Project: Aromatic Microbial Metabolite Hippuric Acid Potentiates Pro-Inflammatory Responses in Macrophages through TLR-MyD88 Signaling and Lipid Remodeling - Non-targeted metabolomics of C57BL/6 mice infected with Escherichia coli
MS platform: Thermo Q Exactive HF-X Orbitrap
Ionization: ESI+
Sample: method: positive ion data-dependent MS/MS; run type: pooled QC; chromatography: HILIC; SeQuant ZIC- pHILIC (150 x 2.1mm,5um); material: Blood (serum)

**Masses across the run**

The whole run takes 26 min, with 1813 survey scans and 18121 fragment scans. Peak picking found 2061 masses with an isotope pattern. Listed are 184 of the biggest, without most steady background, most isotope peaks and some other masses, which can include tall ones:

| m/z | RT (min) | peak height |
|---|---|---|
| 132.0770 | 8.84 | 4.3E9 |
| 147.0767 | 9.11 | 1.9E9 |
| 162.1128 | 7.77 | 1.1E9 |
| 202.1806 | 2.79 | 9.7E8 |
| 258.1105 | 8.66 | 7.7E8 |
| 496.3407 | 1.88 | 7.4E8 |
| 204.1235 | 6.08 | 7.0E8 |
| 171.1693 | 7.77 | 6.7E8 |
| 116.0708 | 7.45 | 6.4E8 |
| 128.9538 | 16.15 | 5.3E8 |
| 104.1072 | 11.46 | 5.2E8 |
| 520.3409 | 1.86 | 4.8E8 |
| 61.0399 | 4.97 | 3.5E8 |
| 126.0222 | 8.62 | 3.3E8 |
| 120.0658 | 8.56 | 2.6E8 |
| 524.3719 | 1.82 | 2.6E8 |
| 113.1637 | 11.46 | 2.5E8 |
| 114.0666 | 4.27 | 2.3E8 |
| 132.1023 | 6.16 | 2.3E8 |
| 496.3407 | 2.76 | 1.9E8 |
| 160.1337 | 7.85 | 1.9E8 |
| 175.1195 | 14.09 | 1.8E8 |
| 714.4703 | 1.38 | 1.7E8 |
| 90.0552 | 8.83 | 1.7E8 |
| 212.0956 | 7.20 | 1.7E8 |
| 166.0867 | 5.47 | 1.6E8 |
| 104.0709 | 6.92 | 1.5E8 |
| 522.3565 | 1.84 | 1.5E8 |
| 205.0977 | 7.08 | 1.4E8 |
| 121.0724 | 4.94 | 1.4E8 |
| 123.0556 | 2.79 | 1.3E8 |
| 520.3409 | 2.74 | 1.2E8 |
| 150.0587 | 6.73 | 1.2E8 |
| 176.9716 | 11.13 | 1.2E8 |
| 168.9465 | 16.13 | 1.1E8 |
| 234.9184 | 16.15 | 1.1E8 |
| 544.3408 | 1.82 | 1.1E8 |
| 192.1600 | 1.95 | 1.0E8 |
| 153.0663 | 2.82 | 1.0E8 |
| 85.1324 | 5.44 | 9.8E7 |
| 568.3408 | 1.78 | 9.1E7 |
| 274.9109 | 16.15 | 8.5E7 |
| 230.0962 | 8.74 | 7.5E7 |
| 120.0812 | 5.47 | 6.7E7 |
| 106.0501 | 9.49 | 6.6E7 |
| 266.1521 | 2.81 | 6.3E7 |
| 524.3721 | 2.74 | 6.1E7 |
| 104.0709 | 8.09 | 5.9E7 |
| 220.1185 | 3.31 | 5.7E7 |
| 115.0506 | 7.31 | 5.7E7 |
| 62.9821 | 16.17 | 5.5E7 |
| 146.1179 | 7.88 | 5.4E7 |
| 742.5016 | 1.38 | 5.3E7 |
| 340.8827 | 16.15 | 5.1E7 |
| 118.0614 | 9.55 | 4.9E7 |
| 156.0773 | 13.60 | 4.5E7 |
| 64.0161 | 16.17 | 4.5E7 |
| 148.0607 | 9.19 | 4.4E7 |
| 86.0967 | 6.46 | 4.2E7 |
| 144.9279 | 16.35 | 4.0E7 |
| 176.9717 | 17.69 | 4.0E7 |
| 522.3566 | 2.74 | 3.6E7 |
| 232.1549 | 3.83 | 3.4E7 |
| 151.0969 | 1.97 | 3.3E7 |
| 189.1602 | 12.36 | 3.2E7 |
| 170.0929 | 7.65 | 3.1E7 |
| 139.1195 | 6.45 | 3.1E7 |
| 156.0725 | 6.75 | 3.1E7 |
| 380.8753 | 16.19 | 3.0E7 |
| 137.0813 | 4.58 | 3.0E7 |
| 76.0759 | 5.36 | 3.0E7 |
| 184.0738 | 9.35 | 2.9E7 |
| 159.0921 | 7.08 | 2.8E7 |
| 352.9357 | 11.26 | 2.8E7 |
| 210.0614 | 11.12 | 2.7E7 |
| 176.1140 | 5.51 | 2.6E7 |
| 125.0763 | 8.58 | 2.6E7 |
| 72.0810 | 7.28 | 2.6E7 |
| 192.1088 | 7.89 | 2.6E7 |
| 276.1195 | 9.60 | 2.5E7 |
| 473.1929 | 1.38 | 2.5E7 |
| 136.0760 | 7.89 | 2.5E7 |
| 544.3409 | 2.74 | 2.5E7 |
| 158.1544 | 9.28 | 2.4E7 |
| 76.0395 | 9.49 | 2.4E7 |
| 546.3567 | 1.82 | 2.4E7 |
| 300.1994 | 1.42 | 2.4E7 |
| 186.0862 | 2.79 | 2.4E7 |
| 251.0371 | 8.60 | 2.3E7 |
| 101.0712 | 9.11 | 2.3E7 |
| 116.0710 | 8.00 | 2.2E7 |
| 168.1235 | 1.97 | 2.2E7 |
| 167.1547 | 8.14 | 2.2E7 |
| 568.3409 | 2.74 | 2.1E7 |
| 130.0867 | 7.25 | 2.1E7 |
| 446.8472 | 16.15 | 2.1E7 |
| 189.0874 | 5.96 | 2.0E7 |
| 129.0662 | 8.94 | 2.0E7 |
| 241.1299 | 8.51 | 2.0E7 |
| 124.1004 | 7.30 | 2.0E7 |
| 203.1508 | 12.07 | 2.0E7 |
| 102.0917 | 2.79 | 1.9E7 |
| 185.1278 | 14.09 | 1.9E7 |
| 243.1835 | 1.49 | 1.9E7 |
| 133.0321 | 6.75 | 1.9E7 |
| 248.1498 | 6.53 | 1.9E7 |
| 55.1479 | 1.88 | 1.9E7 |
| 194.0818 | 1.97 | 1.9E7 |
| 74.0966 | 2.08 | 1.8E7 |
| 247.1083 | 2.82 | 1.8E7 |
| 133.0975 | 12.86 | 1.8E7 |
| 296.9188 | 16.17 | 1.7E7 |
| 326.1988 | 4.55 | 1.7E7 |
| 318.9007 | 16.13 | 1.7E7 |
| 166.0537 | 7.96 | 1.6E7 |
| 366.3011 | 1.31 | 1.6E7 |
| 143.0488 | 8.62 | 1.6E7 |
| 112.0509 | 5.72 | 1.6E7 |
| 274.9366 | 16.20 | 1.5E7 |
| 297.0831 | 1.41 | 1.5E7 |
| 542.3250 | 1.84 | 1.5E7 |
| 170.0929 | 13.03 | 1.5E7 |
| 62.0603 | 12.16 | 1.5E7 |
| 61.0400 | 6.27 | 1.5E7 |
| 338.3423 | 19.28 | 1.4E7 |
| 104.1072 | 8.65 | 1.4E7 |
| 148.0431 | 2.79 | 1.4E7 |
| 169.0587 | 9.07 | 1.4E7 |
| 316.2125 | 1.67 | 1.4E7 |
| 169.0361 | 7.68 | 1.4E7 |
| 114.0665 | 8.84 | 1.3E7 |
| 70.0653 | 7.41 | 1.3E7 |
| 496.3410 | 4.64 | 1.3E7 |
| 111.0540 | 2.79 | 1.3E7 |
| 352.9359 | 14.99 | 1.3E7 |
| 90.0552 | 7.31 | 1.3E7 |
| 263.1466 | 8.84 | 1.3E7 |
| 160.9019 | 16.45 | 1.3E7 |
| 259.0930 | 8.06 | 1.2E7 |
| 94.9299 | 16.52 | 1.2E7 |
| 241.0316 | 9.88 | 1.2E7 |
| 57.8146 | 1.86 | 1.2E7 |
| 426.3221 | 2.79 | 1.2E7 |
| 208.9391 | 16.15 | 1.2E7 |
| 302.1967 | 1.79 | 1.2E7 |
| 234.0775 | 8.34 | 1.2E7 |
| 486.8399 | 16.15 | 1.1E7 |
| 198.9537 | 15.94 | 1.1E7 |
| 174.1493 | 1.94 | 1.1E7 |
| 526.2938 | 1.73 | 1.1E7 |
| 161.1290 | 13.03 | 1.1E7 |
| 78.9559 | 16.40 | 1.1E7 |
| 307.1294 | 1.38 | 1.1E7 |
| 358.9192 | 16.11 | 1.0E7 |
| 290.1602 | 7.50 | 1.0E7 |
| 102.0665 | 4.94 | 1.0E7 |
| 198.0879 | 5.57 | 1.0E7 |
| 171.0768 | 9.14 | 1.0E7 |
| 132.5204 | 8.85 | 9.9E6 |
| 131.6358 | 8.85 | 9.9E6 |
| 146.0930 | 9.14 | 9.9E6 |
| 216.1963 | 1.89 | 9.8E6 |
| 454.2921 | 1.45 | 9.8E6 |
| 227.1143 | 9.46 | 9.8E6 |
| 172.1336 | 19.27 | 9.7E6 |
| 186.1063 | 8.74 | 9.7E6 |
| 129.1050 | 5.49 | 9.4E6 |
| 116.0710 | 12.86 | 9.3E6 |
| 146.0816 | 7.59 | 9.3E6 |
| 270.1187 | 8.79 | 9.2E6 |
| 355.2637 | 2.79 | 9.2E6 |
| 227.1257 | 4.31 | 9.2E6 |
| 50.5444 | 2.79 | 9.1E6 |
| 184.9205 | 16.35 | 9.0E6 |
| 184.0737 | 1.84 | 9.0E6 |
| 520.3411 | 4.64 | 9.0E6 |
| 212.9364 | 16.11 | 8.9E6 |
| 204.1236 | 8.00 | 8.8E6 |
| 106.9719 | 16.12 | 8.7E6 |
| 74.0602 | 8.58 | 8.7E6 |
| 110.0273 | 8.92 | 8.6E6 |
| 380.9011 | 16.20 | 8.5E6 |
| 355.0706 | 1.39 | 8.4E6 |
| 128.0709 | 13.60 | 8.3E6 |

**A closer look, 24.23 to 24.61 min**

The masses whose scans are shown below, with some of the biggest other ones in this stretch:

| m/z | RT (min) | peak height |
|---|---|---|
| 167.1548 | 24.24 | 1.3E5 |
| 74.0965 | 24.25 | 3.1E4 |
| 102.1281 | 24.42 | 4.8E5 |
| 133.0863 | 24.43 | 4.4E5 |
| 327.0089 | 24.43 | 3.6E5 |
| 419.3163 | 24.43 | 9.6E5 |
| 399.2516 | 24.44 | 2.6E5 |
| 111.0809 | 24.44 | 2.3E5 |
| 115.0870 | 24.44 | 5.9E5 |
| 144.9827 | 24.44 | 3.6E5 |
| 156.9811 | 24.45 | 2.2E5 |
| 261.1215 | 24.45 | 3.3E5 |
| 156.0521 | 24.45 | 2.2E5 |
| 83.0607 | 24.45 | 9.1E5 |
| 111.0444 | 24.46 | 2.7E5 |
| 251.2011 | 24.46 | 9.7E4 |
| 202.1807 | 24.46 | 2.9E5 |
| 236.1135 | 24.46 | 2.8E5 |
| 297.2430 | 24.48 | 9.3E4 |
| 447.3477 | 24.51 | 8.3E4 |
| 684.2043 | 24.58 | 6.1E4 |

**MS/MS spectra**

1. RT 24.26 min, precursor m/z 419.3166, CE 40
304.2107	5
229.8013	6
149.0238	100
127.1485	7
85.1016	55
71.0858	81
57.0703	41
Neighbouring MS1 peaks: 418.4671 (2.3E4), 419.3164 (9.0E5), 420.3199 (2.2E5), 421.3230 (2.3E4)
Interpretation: Ion C26H43O4+, likely [M+H]+ of C26H42O4; structure open. Likely class: Benzene and substituted derivatives.
Peak formulas, by exact mass: 57.0703 C4H9+ | 71.0858 C5H11+ | 85.1016 C6H13+ | 127.1485 C9H19+ | 149.0238 C8H5O3+

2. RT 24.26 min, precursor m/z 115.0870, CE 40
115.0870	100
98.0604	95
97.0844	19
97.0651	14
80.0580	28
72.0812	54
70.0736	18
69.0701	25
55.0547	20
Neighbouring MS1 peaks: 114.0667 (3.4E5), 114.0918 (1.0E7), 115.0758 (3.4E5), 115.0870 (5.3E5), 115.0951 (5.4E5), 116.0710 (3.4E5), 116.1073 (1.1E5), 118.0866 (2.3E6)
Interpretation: Candidate ion formulas, none certain: C5H11N2O+ 0.88. If right, neutral C5H10N2O, [M+H]+. If C5H11N2O+: assigned ions: 98.0604 C5H8NO+, 72.0812 C4H10N+, 55.0547 C4H7+. Precursor loses NH3 to 98.0604, HNCO to 72.0812. The spectrum may be mixed.

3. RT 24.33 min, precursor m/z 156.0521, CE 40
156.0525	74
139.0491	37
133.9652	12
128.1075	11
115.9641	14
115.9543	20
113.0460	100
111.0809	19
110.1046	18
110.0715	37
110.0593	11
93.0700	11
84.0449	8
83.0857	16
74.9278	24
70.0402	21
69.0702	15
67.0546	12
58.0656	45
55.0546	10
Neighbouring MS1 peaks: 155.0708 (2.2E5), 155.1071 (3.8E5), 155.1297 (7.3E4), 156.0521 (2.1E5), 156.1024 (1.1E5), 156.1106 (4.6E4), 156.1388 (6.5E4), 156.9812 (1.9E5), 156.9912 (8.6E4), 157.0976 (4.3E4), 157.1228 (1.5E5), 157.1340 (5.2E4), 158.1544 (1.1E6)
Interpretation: Tentative composition C4H6N5O2+. This spectrum alone may not be enough to confirm it. The spectrum may be mixed.

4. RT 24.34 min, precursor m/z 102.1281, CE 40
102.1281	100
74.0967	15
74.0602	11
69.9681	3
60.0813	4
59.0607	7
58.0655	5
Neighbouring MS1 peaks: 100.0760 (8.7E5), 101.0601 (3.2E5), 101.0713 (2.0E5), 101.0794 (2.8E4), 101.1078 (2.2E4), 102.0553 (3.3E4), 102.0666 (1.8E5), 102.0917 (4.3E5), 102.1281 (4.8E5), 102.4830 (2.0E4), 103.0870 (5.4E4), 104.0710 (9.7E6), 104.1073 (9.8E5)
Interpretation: Tentatively Triethylamine, CCN(CC)CC or a related isomer (C6H15N, [M+H]+). Likely class: Organonitrogen compounds. The spectrum may be mixed.
Peak formulas, by exact mass: 58.0655 C3H8N+ (loss of C3H8) | 60.0813 C3H10N+ (loss of C3H6) | 74.0967 C4H12N+ (loss of C2H4) | 102.1281 C6H16N+ precursor
Possible structures for C6H15N [M+H]+ (probability): Triethylamine, CCN(CC)CC 0.45 | other 0.55

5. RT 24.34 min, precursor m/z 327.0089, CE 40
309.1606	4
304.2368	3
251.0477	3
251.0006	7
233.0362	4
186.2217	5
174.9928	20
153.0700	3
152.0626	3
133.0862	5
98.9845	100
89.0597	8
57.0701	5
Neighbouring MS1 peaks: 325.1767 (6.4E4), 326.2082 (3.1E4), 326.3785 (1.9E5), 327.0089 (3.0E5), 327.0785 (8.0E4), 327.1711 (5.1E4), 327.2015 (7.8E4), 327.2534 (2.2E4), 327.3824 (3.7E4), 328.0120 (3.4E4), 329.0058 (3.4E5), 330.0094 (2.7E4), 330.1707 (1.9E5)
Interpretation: Tentative composition C9H19Cl3O4P+. Likely class: Organic phosphoric acids and derivatives.
Peak formulas, by exact mass: 57.0701 C4H9+

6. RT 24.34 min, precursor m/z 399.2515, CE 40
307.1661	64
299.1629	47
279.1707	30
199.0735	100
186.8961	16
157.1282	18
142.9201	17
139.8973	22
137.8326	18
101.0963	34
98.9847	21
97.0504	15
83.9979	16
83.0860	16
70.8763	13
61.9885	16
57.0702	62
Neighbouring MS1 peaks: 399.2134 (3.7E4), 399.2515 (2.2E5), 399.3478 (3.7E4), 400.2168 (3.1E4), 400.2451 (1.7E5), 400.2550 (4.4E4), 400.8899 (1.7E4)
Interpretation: [M+H]+ of C18H39O7P, probably Tri(butoxyethyl)phosphate, CCCCOCCOP(=O)(OCCOCCCC)OCCOCCCC. Likely class: Organic phosphoric acids and derivatives.
Peak formulas, by exact mass: 57.0702 C4H9+ | 83.0860 C6H11+ | 98.9847 H4O4P+ | 101.0963 C6H13O+ | 199.0735 C6H16O5P+ | 299.1629 C12H28O6P+
Possible structures for C18H39O7P [M+H]+ (probability): Tri(butoxyethyl)phosphate, CCCCOCCOP(=O)(OCCOCCCC)OCCOCCCC 0.71 | other 0.29

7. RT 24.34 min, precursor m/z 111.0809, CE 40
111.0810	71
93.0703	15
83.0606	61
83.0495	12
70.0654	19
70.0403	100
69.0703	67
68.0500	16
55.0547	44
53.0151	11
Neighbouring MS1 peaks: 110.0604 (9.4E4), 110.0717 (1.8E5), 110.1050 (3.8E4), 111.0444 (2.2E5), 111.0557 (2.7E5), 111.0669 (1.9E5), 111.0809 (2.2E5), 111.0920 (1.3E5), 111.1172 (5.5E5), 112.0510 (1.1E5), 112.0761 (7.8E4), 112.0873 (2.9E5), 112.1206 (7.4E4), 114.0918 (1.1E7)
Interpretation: Precursor loses C2H2O to 69.0703. By mass alone: 93.0703 C7H9+, 83.0606 C4H7N2+, 83.0495 C5H7O+, 70.0654 C4H8N+, 70.0403 C2H4N3+, 69.0703 C5H9+, 68.0500 C4H6N+, 55.0547 C4H7+. The spectrum may be mixed.

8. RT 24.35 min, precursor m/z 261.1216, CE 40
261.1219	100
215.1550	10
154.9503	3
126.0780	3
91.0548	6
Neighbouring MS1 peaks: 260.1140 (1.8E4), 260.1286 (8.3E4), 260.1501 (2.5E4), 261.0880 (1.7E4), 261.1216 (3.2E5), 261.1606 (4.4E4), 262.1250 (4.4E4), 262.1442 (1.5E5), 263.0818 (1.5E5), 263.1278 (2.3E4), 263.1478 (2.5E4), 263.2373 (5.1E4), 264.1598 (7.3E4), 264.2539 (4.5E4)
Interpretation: Tentative composition C12H18N2NaO3+. This scan alone may not settle the call.

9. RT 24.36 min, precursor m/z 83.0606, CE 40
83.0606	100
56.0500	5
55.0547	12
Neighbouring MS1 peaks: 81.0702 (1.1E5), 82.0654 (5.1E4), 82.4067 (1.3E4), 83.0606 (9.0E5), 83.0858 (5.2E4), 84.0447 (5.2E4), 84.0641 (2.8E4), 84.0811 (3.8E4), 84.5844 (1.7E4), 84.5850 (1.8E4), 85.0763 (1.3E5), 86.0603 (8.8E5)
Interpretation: Ion C4H7N2+, likely [M+H]+ of C4H6N2; structure open.

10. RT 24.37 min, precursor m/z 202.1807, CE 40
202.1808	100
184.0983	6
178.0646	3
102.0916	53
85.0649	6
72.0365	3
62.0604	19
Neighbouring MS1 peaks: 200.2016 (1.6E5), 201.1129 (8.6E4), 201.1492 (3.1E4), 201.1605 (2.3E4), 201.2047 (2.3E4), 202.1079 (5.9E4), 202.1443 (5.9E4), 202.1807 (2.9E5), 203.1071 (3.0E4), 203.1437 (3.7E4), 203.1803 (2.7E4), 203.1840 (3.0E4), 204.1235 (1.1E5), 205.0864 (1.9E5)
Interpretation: Tentatively 4-Hydroxy-1-(2-hydroxyethyl)-2,2,6,6-tetramethylpiperidine, CC1(C)CC(O)CC(C)(C)N1CCO or a related isomer (C11H23NO2, [M+H]+). Likely class: Piperidines.
Peak formulas, by exact mass: 62.0604 C2H8NO+ | 85.0649 C5H9O+ | 102.0916 C5H12NO+ | 202.1808 C11H24NO2+ precursor
Possible structures for C11H23NO2 [M+H]+ (probability): 4-Hydroxy-1-(2-hydroxyethyl)-2,2,6,6-tetramethylpiperidine, CC1(C)CC(O)CC(C)(C)N1CCO 0.39 | 1-(2-hydroxyethyl)-2,2,5,6-tetramethylpiperidin-4-ol, CC1C(O)CC(C)(C)N(CCO)C1C 0.04 | 1-(2-hydroxyethyl)-2,2,5,5-tetramethylpiperidin-4-ol, CC1(C)CN(CCO)C(C)(C)CC1O 0.04 | other 0.53

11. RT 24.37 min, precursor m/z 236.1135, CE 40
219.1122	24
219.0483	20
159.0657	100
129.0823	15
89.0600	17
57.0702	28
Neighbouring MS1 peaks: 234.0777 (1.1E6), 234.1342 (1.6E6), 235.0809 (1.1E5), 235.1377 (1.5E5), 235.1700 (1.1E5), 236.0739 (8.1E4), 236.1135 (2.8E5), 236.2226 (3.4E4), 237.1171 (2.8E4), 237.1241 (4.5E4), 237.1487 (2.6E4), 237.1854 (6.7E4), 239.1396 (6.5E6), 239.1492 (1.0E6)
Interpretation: Tentatively triacetin, CC(=O)OCC(COC(C)=O)OC(C)=O (C9H14O6, [M+NH4]+).
Peak formulas, by exact mass: 57.0702 C4H9+ | 89.0600 C4H9O2+ | 159.0657 C7H11O4+ (loss of C2H7NO2)
Possible structures for C9H14O6 [M+NH4]+ (probability): triacetin, CC(=O)OCC(COC(C)=O)OC(C)=O 0.53 | other 0.47

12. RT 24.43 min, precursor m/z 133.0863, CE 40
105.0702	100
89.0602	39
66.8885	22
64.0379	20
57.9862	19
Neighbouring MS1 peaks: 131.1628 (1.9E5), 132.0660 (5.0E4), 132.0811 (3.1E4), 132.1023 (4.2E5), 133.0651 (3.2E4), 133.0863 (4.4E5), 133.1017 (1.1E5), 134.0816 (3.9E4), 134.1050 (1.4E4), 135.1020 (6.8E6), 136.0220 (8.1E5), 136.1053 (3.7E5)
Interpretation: Tentative composition C6H13O3+.

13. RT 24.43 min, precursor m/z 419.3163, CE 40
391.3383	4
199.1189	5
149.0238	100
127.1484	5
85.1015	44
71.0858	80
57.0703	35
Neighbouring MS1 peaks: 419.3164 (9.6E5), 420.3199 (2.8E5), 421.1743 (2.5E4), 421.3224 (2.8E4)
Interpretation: Ion C26H43O4+, likely [M+H]+ of C26H42O4; structure open. Likely class: Benzene and substituted derivatives.
Peak formulas, by exact mass: 57.0703 C4H9+ | 71.0858 C5H11+ | 85.1015 C6H13+ | 127.1484 C9H19+ | 149.0238 C8H5O3+

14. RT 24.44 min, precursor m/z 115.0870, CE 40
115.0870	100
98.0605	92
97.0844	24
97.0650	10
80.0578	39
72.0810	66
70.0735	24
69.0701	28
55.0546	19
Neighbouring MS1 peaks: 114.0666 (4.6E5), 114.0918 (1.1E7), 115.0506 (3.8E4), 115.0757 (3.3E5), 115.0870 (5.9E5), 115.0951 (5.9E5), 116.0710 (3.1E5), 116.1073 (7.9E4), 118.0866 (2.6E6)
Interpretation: Precursor loses NH3 to 98.0605, HNCO to 72.0810. By mass alone: 98.0605 C5H8NO+, 72.0810 C4H10N+, 69.0701 C5H9+, 55.0546 C4H7+. The spectrum may be mixed.

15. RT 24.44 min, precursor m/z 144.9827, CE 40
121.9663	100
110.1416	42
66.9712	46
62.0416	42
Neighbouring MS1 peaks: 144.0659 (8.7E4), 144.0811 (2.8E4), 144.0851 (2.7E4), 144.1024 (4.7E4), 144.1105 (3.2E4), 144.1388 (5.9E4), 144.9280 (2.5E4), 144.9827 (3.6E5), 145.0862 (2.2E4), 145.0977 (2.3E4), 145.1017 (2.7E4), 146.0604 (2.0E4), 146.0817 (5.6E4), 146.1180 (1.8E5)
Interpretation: Reads as inorganic or metal-containing ion. This scan alone may not settle the call.

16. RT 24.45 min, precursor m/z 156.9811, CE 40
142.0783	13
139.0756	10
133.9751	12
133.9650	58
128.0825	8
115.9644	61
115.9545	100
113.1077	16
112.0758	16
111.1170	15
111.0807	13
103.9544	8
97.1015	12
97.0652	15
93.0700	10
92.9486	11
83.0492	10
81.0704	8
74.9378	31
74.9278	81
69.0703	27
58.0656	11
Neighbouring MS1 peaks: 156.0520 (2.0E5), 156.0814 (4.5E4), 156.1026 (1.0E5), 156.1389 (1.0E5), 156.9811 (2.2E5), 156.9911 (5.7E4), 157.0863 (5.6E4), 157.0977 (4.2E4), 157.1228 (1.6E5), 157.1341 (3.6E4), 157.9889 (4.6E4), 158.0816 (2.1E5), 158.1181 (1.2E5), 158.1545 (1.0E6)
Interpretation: No annotation. The spectrum may be mixed.

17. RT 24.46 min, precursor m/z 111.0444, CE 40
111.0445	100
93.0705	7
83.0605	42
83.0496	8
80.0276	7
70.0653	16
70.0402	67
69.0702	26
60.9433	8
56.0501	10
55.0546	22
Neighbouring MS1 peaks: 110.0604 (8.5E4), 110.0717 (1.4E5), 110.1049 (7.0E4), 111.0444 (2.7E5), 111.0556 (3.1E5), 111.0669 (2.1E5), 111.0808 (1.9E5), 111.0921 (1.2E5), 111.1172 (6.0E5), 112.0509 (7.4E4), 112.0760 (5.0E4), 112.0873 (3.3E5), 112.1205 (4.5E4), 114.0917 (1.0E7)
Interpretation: By mass alone: 83.0496 C5H7O+, 70.0402 C2H4N3+, 55.0546 C4H7+. The spectrum may be mixed.

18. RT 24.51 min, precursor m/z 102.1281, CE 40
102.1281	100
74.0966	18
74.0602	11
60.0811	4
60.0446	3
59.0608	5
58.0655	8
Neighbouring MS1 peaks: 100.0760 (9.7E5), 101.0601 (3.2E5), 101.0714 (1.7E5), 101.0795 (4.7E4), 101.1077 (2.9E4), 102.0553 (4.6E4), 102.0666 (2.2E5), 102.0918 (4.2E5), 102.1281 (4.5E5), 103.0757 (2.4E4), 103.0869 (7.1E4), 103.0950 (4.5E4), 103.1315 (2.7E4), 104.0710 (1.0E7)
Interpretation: Tentatively Triethylamine, CCN(CC)CC or a related isomer (C6H15N, [M+H]+). Likely class: Organonitrogen compounds. The spectrum may be mixed.
Peak formulas, by exact mass: 58.0655 C3H8N+ (loss of C3H8) | 60.0811 C3H10N+ (loss of C3H6) | 74.0966 C4H12N+ (loss of C2H4) | 102.1281 C6H16N+ precursor
Possible structures for C6H15N [M+H]+ (probability): Triethylamine, CCN(CC)CC 0.47 | other 0.53

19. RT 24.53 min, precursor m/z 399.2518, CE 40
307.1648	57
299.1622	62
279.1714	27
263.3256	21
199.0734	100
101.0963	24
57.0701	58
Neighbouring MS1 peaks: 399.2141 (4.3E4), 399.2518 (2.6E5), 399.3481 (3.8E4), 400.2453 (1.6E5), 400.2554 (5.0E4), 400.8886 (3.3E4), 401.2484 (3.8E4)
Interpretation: Tentatively Tri(butoxyethyl)phosphate, CCCCOCCOP(=O)(OCCOCCCC)OCCOCCCC (C18H39O7P, [M+H]+). Likely class: Organic phosphoric acids and derivatives.
Peak formulas, by exact mass: 57.0701 C4H9+ | 101.0963 C6H13O+ | 199.0734 C6H16O5P+ | 299.1622 C12H28O6P+
Possible structures for C18H39O7P [M+H]+ (probability): Tri(butoxyethyl)phosphate, CCCCOCCOP(=O)(OCCOCCCC)OCCOCCCC 0.68 | tris[1-(2-methylpropoxy)ethyl] phosphate, CC(C)COC(C)OP(=O)(OC(C)OCC(C)C)OC(C)OCC(C)C 0.06 | other 0.26

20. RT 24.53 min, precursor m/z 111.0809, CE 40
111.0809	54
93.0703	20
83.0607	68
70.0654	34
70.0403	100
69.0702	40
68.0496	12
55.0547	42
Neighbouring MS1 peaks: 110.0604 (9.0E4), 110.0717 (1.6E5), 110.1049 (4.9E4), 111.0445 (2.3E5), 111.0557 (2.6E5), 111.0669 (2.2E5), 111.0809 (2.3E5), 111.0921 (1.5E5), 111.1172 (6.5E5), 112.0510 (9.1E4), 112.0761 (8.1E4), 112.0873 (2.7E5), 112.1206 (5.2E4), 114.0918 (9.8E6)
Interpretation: Precursor loses C2H2O to 69.0702. By mass alone: 93.0703 C7H9+, 83.0607 C4H7N2+, 70.0654 C4H8N+, 70.0403 C2H4N3+, 69.0702 C5H9+, 68.0496 C4H6N+, 55.0547 C4H7+. The spectrum may be mixed.

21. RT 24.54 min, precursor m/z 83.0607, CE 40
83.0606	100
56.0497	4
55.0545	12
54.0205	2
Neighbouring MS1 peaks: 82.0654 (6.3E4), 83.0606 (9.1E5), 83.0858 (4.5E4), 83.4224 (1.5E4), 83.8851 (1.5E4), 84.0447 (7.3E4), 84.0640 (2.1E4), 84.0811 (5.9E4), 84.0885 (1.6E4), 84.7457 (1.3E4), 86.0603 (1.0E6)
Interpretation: Ion C4H7N2+, likely [M+H]+ of C4H6N2; structure open.

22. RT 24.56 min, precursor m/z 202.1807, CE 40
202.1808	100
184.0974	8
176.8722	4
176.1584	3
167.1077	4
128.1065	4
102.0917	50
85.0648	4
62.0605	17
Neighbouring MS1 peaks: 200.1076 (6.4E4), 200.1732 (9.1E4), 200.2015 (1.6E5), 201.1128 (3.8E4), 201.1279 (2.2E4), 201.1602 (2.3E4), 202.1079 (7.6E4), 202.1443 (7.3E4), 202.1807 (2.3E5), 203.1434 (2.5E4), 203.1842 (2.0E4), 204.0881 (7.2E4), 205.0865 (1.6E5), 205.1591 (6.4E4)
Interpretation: Tentatively 4-Hydroxy-1-(2-hydroxyethyl)-2,2,6,6-tetramethylpiperidine, CC1(C)CC(O)CC(C)(C)N1CCO or a related isomer (C11H23NO2, [M+H]+). Likely class: Piperidines.
Peak formulas, by exact mass: 62.0605 C2H8NO+ | 85.0648 C5H9O+ | 102.0917 C5H12NO+ | 128.1065 C7H14NO+ (loss of C4H10O) | 202.1808 C11H24NO2+ precursor
Possible structures for C11H23NO2 [M+H]+ (probability): 4-Hydroxy-1-(2-hydroxyethyl)-2,2,6,6-tetramethylpiperidine, CC1(C)CC(O)CC(C)(C)N1CCO 0.38 | 1-(2-hydroxyethyl)-2,2,5,6-tetramethylpiperidin-4-ol, CC1C(O)CC(C)(C)N(CCO)C1C 0.04 | 1-(2-hydroxyethyl)-2,2,5,5-tetramethylpiperidin-4-ol, CC1(C)CN(CCO)C(C)(C)CC1O 0.04 | other 0.54

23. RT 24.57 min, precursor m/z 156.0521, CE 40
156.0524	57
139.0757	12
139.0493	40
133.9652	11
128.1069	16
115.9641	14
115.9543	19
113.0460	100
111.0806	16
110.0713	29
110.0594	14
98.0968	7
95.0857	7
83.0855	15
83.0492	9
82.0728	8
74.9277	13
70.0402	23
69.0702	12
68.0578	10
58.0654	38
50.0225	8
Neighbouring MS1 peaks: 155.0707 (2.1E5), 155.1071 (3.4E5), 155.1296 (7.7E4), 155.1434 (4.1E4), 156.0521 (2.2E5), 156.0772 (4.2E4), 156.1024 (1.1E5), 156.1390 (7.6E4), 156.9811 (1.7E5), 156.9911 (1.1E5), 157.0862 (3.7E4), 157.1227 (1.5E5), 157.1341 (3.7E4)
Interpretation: Tentative composition C4H6N5O2+. This spectrum alone may not be enough to confirm it. The spectrum may be mixed.

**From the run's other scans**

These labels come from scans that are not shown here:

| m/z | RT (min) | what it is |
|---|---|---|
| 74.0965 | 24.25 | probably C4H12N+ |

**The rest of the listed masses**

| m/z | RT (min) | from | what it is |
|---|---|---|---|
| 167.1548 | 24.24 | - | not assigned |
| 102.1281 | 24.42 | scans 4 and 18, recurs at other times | tentatively Triethylamine or an isomer, C6H15N [M+H]+ (the spectrum may be mixed), usually a lab contaminant (perhaps background, or a peak's tail) |
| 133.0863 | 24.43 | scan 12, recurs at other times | tentatively C6H13O3+ (perhaps background, or a peak's tail) |
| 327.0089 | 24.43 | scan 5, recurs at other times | tentatively C9H19Cl3O4P+ (perhaps background, or a peak's tail) |
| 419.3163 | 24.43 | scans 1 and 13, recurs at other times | probably C26H42O4 [M+H]+ (perhaps background, or a peak's tail) |
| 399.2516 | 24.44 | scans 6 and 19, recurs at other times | likely Tri(butoxyethyl)phosphate, C18H39O7P [M+H]+, usually a lab contaminant (perhaps background, or a peak's tail) |
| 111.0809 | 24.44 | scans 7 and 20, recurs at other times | not assigned (perhaps background, or a peak's tail) |
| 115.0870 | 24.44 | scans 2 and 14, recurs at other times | not assigned (perhaps background, or a peak's tail) |
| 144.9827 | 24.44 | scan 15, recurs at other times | probably an inorganic or metal-containing ion (perhaps background, or a peak's tail) |
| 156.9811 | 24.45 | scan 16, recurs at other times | not assigned (perhaps background, or a peak's tail) |
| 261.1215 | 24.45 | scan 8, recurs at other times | tentatively C12H18N2NaO3+ (perhaps background, or a peak's tail) |
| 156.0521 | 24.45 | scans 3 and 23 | tentatively C4H6N5O2+ (the spectrum may be mixed) |
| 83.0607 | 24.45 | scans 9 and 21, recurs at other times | probably C4H6N2 [M+H]+ (perhaps background, or a peak's tail) |
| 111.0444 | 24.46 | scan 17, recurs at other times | not assigned (perhaps background, or a peak's tail) |
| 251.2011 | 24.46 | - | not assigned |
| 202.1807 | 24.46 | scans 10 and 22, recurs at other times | tentatively 4-Hydroxy-1-(2-hydroxyethyl)-2,2,6,6-tetramethylpiperidine or an isomer, C11H23NO2 [M+H]+, usually a lab contaminant (perhaps background, or a peak's tail) |
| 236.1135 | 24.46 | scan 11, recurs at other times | tentatively triacetin, C9H14O6 [M+NH4]+ (perhaps background, or a peak's tail) |
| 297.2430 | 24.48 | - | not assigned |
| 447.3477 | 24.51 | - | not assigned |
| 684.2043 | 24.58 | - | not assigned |